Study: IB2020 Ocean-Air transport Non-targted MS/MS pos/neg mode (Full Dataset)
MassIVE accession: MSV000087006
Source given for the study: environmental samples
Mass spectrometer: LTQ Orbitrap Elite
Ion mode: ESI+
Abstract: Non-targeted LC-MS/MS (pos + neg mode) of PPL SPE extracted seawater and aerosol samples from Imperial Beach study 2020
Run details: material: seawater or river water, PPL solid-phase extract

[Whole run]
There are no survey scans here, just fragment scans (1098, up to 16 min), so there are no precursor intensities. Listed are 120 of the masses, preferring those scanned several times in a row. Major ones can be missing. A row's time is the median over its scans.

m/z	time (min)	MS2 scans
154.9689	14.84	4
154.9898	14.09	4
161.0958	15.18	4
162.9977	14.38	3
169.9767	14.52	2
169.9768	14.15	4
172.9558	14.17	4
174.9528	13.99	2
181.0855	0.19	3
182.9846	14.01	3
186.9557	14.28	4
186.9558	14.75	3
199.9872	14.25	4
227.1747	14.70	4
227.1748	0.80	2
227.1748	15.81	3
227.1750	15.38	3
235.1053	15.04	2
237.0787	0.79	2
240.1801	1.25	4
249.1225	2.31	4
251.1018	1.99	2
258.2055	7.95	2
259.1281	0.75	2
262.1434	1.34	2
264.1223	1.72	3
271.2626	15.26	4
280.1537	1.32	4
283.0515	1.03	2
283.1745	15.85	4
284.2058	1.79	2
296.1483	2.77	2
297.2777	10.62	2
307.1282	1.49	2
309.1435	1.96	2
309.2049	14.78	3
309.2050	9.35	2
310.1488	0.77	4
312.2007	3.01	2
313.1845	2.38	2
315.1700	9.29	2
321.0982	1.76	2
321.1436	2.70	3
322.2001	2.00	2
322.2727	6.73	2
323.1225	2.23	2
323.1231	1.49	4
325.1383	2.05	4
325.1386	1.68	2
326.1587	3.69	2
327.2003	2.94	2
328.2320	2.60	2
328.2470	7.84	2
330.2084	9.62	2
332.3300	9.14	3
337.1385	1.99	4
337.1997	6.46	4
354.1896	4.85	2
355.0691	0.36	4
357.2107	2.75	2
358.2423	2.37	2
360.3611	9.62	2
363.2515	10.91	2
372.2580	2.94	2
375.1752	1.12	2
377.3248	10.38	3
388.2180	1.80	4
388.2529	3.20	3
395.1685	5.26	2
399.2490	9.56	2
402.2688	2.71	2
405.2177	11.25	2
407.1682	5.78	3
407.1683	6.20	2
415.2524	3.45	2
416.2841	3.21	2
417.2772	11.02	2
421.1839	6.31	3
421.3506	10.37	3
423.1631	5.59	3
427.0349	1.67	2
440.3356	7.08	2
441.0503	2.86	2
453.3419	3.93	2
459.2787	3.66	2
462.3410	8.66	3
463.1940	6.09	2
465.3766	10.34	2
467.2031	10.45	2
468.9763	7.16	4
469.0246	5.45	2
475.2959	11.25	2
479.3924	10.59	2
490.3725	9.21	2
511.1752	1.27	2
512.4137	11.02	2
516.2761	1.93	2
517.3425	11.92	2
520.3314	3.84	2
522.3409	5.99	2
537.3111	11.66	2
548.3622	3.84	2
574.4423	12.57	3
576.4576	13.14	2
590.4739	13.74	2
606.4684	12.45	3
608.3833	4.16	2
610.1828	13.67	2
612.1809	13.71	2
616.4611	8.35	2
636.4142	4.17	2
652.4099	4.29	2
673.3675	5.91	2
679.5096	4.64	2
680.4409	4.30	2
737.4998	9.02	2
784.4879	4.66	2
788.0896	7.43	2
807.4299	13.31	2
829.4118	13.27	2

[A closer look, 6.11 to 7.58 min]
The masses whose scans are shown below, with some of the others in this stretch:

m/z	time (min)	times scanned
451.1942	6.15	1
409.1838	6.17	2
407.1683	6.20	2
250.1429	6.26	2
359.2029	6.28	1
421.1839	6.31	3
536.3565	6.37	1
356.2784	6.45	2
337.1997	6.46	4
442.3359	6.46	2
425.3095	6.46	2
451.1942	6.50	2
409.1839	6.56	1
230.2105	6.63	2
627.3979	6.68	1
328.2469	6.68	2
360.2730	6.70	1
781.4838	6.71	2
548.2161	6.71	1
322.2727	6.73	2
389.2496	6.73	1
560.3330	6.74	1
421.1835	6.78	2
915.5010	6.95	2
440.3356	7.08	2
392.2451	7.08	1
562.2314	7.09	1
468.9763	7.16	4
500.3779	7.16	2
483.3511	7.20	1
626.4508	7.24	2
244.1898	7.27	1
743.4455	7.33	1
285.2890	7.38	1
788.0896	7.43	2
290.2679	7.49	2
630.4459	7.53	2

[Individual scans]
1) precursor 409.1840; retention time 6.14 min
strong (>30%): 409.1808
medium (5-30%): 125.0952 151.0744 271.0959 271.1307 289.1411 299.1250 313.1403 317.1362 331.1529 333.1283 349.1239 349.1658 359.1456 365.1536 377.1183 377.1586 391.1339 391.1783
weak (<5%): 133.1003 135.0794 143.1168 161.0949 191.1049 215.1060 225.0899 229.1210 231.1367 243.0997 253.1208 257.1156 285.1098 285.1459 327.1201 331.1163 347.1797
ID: The ion is C21H29O8+. (p = 0.91).
Peaks:
- m/z 125.0952 C8H13O+
- m/z 133.1003 C10H13+
- m/z 135.0794 C9H11O+
- m/z 151.0744 C9H11O2+
- m/z 161.0949 C11H13O+
- m/z 191.1049 C12H15O2+
- m/z 215.1060 C14H15O2+
- m/z 229.1210 C15H17O2+
- m/z 231.1367 C15H19O2+
- m/z 243.0997 C15H15O3+
- m/z 257.1156 C16H17O3+
- m/z 271.1307 C17H19O3+
- m/z 285.1459 C18H21O3+
- m/z 289.1411 C17H21O4+
- m/z 299.1250 C18H19O4+
- m/z 313.1403 C19H21O4+
- m/z 317.1362 C18H21O5+ loss of C3H8O3
- m/z 327.1201 C19H19O5+
- m/z 331.1163 C18H19O6+
- m/z 331.1529 C19H23O5+ loss of C2H6O3
- m/z 359.1456 C20H23O6+
- m/z 409.1808 C21H29O8+ (precursor)

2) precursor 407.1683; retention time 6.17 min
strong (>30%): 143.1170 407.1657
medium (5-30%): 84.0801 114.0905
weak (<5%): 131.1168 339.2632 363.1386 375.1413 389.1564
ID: The ion is C21H27O8+. A better scan would help confirm this.

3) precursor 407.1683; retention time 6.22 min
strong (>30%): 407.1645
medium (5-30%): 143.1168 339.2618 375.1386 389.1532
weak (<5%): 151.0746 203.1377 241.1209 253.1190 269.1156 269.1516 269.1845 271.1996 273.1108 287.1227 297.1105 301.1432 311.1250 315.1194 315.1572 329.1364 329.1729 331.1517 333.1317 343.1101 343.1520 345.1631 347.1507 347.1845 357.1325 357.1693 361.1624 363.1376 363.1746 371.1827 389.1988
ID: Mass differences fit CH2O2 to 361.1624, CH2O2 + H2O to 343.1520. Fragments with one fitting formula: 151.0746 C9H11O2+, 143.1168 C7H15N2O+.

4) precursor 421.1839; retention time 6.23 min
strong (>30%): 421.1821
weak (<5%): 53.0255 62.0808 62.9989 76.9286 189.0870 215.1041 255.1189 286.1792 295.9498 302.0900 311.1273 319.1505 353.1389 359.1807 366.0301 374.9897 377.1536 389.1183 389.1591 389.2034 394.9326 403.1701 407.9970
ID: The ion is C22H29O8+. A better scan would help confirm this.

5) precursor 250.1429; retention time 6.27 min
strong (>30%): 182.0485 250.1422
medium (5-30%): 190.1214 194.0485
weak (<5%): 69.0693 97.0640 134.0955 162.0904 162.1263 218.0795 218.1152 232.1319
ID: The ion is C14H20NO3+.

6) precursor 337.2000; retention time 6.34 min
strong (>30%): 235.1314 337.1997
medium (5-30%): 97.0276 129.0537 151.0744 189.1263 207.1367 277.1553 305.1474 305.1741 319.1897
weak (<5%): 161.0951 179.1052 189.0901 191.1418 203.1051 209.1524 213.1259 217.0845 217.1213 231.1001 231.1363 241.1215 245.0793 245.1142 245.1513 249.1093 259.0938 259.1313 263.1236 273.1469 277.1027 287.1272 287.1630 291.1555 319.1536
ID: Likely formula C19H28O5 ([M+H]+, ion C19H29O5+). (p = 0.76).
Peaks:
- m/z 97.0276 C5H5O2+
- m/z 129.0537 C6H9O3+
- m/z 151.0744 C9H11O2+
- m/z 189.1263 C13H17O+
- m/z 191.1418 C13H19O+
- m/z 207.1367 C13H19O2+
- m/z 235.1314 C14H19O3+
- m/z 287.1630 C18H23O3+
- m/z 337.1997 C19H29O5+ (precursor)

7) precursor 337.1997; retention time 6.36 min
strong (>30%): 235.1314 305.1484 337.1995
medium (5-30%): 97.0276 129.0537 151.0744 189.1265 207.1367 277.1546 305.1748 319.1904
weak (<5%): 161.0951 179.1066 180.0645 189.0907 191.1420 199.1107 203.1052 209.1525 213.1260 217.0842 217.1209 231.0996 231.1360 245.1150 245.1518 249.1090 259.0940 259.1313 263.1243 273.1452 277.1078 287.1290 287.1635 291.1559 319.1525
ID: Likely formula C19H28O5 ([M+H]+, ion C19H29O5+). (p = 0.76).
Peaks:
- m/z 97.0276 C5H5O2+
- m/z 129.0537 C6H9O3+
- m/z 151.0744 C9H11O2+
- m/z 189.1265 C13H17O+
- m/z 191.1420 C13H19O+
- m/z 207.1367 C13H19O2+
- m/z 235.1314 C14H19O3+
- m/z 337.1995 C19H29O5+ (precursor)

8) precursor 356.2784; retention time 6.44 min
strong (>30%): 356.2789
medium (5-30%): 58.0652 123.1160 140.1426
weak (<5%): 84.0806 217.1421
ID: The ion is C20H38NO4+. (p = 1.00).
Peaks:
- m/z 58.0652 C3H8N+
- m/z 84.0806 C5H10N+
- m/z 123.1160 C9H15+
- m/z 140.1426 C9H18N+
- m/z 217.1421 C11H21O4+
- m/z 356.2789 C20H38NO4+ (precursor)

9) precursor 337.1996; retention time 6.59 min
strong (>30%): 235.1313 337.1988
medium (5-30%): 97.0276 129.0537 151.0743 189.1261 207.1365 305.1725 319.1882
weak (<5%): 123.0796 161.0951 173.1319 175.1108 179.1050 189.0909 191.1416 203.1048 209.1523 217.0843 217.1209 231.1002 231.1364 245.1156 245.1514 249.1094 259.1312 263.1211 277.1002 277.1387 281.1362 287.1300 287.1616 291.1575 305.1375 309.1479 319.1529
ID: The ion is C19H29O5+. (p = 1.00).
Peaks:
- m/z 97.0276 C5H5O2+
- m/z 129.0537 C6H9O3+
- m/z 151.0743 C9H11O2+
- m/z 189.1261 C13H17O+
- m/z 191.1416 C13H19O+
- m/z 207.1365 C13H19O2+
- m/z 235.1313 C14H19O3+
- m/z 249.1094 C14H17O4+ loss of C5H12O
- m/z 287.1616 C18H23O3+
- m/z 305.1725 C18H25O4+ loss of CH4O
- m/z 319.1882 C19H27O4+ loss of H2O
- m/z 337.1988 C19H29O5+ (precursor)

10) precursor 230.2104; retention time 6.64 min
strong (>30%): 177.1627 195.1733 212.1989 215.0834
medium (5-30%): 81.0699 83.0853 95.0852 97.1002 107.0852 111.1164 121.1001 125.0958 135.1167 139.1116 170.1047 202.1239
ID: The ion is C13H28NO2+. (p = 1.00).
Peaks:
- m/z 81.0699 C6H9+
- m/z 83.0853 C6H11+
- m/z 95.0852 C7H11+
- m/z 97.1002 C7H13+
- m/z 107.0852 C8H11+
- m/z 111.1164 C8H15+
- m/z 121.1001 C9H13+
- m/z 125.0958 C8H13O+
- m/z 135.1167 C10H15+
- m/z 177.1627 C13H21+ loss of 2 H2O + NH3
- m/z 195.1733 C13H23O+ loss of H2O + NH3
- m/z 212.1989 C13H26NO+ loss of H2O

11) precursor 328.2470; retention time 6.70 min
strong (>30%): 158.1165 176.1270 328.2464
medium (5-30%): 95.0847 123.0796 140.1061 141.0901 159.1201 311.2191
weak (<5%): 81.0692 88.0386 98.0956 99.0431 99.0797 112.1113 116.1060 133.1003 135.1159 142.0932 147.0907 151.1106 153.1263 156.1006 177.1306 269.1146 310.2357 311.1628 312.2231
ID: Level 3: C18H33NO4 | [M+H]+ | CC(C)CC1NC(=O)CCCCCCCC(C)OC(=O)CC1O or isomer.
Peaks:
- m/z 112.1113 C7H14N+
- m/z 116.1060 C6H14NO+
- m/z 123.0796 C8H11O+
- m/z 135.1159 C10H15+
- m/z 140.1061 C8H14NO+
- m/z 158.1165 C8H16NO2+
- m/z 176.1270 C8H18NO3+
- m/z 310.2357 C18H32NO3+ loss of H2O
- m/z 328.2464 C18H34NO4+ (precursor)

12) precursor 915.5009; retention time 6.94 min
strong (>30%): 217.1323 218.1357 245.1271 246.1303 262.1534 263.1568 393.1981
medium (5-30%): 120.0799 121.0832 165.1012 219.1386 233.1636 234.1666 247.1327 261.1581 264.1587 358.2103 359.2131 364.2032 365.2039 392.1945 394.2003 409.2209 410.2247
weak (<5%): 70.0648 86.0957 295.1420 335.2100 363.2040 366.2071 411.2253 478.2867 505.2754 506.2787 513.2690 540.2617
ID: Fragments with one fitting formula: 165.1012 C9H13N2O+, 120.0799 C8H10N+.

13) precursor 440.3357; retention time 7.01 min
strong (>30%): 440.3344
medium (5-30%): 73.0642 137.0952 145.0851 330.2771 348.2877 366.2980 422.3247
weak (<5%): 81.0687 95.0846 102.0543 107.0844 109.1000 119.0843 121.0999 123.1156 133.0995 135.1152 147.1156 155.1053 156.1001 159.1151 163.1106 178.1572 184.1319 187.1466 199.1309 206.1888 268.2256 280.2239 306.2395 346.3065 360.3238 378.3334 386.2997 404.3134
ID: The ion is C25H46NO5+. (p = 0.97).
Peaks:
- m/z 73.0642 C4H9O+
- m/z 81.0687 C6H9+
- m/z 95.0846 C7H11+
- m/z 102.0543 C4H8NO2+
- m/z 107.0844 C8H11+
- m/z 109.1000 C8H13+
- m/z 119.0843 C9H11+
- m/z 121.0999 C9H13+
- m/z 123.1156 C9H15+
- m/z 133.0995 C10H13+
- m/z 135.1152 C10H15+
- m/z 137.0952 C9H13O+
- m/z 145.0851 C7H13O3+
- m/z 147.1156 C11H15+
- m/z 155.1053 C9H15O2+
- m/z 156.1001 C8H14NO2+
- m/z 159.1151 C12H15+
- m/z 163.1106 C11H15O+
- m/z 178.1572 C12H20N+
- m/z 184.1319 C10H18NO2+
- m/z 187.1466 C14H19+
- m/z 199.1309 C11H19O3+
- m/z 206.1888 C14H24N+
- m/z 268.2256 C16H30NO2+
- m/z 280.2239 C17H30NO2+
- m/z 306.2395 C19H32NO2+
- m/z 330.2771 C22H36NO+
- m/z 346.3065 C23H40NO+ loss of C2H6O4
- m/z 348.2877 C22H38NO2+ loss of C3H8O3
- m/z 360.3238 C24H42NO+ loss of CH4O4
- m/z 366.2980 C22H40NO3+ loss of C3H6O2
- m/z 378.3334 C24H44NO2+ loss of CH2O3
- m/z 404.3134 C25H42NO3+ loss of 2 H2O
- m/z 422.3247 C25H44NO4+ loss of H2O
- m/z 440.3344 C25H46NO5+ (precursor)

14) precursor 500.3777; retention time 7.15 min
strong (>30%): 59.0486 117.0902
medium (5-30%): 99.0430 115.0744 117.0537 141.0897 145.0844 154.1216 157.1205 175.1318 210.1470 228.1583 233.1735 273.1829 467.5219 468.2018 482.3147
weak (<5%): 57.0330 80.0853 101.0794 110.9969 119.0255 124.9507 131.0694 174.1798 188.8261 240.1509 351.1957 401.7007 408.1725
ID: Likely PPG (8), CC(O)COC(C)COC(C)COC(C)COC(C)COC(C)COC(C)COC(C)CO (C24H50O9, [M+NH4]+). (p = 0.83). Likely class: Organooxygen compounds.
Peaks:
- m/z 59.0486 C3H7O+
- m/z 99.0430 C5H7O2+
- m/z 115.0744 C6H11O2+
- m/z 117.0537 C5H9O3+
- m/z 117.0902 C6H13O2+
- m/z 131.0694 C6H11O3+
- m/z 141.0897 C8H13O2+
- m/z 145.0844 C7H13O3+
- m/z 154.1216 C9H16NO+
- m/z 157.1205 C9H17O2+
- m/z 175.1318 C9H19O3+
- m/z 210.1470 C12H20NO2+
- m/z 228.1583 C12H22NO3+
- m/z 233.1735 C12H25O4+
- m/z 273.1829 C18H25O2+
Chance of each structure for C24H50O9 [M+NH4]+:
- PPG (8), CC(O)COC(C)COC(C)COC(C)COC(C)COC(C)COC(C)COC(C)CO: 83%
- none of these: 17%

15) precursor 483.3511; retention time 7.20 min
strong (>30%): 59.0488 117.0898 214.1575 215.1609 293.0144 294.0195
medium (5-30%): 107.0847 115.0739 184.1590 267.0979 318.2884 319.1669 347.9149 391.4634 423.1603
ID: Best ion formula, uncertain: C24H51O9+.

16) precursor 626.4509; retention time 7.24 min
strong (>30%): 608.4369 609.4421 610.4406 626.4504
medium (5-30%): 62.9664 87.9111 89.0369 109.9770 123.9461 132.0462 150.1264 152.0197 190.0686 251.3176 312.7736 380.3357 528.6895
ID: Mass differences fit H2O to 608.4369. Fragments with one fitting formula: 150.1264 C10H16N+.

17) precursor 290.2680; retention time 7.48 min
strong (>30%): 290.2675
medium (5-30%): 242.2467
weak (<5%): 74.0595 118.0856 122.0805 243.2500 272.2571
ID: Likely formula C16H35NO3 ([M+H]+, ion C16H36NO3+). (p = 0.79).
Peaks:
- m/z 74.0595 C3H8NO+
- m/z 118.0856 C5H12NO2+
- m/z 122.0805 C4H12NO3+
- m/z 242.2467 C15H32NO+ loss of CH4O2
- m/z 272.2571 C16H34NO2+ loss of H2O
- m/z 290.2675 C16H36NO3+ (precursor)
Chance of each structure for C16H35NO3 [M+H]+:
- N,N-bis(2-hydroxyethyl)dodecan-1-amine oxide, CCCCCCCCCCCC[N+]([O-])(CCO)CCO: 46%
- none of these: 54%

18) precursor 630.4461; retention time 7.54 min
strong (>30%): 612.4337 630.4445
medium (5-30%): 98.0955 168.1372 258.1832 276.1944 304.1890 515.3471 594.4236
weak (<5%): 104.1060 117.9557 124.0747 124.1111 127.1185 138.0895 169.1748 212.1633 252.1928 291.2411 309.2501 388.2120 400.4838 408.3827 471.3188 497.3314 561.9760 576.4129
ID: The ion is C36H60N3O6+. (p = 0.93).
Peaks:
- m/z 98.0955 C6H12N+
- m/z 124.1111 C8H14N+
- m/z 168.1372 C10H18NO+
- m/z 212.1633 C12H22NO2+
- m/z 258.1832 C17H24NO+
- m/z 276.1944 C17H26NO2+
- m/z 291.2411 C18H31N2O+
- m/z 304.1890 C18H26NO3+
- m/z 471.3188 C28H43N2O4+
- m/z 515.3471 C35H47O3+
- m/z 594.4236 C36H56N3O4+ loss of 2 H2O
- m/z 612.4337 C36H58N3O5+ loss of H2O
- m/z 630.4445 C36H60N3O6+ (precursor)

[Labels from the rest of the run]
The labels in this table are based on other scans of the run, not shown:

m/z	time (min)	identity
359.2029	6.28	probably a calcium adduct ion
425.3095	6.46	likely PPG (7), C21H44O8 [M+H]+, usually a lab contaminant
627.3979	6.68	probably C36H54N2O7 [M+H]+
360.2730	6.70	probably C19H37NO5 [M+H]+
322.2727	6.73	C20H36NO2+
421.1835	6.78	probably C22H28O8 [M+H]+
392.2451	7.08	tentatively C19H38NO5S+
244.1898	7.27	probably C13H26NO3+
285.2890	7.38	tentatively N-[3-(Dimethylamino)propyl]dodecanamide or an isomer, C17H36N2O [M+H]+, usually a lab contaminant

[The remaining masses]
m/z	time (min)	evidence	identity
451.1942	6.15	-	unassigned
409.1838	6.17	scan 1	C21H29O8+
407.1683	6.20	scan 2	probably C21H27O8+
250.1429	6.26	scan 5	probably C14H20NO3+
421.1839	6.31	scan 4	probably C22H29O8+
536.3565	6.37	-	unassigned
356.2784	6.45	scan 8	C20H38NO4+
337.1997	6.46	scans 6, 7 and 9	probably C19H28O5 [M+H]+
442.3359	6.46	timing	probably [M+NH4]+ of the molecule that gives 425.3095 (likely PPG (7)), usually a lab contaminant
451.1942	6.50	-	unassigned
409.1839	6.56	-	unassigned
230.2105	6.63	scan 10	C13H28NO2+
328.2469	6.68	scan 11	tentatively CC(C)CC1NC(=O)CCCCCCCC(C)OC(=O)CC1O or an isomer, C18H33NO4 [M+H]+
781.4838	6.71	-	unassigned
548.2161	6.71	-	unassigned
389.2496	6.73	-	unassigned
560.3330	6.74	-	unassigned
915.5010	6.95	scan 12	unassigned
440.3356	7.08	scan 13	C25H46NO5+
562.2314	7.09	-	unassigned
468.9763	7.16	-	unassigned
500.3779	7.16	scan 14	likely PPG (8), C24H50O9 [M+NH4]+, usually a lab contaminant
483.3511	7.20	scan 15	tentatively C24H51O9+
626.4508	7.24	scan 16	unassigned
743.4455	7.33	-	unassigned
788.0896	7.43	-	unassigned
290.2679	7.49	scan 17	probably C16H35NO3 [M+H]+
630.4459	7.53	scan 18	C36H60N3O6+

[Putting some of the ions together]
- At 6.46 min, 2 masses probably come from one molecule, likely PPG (7) (C21H44O8), usually a lab contaminant: 425.3095 [M+H]+ and 442.3359 [M+NH4]+.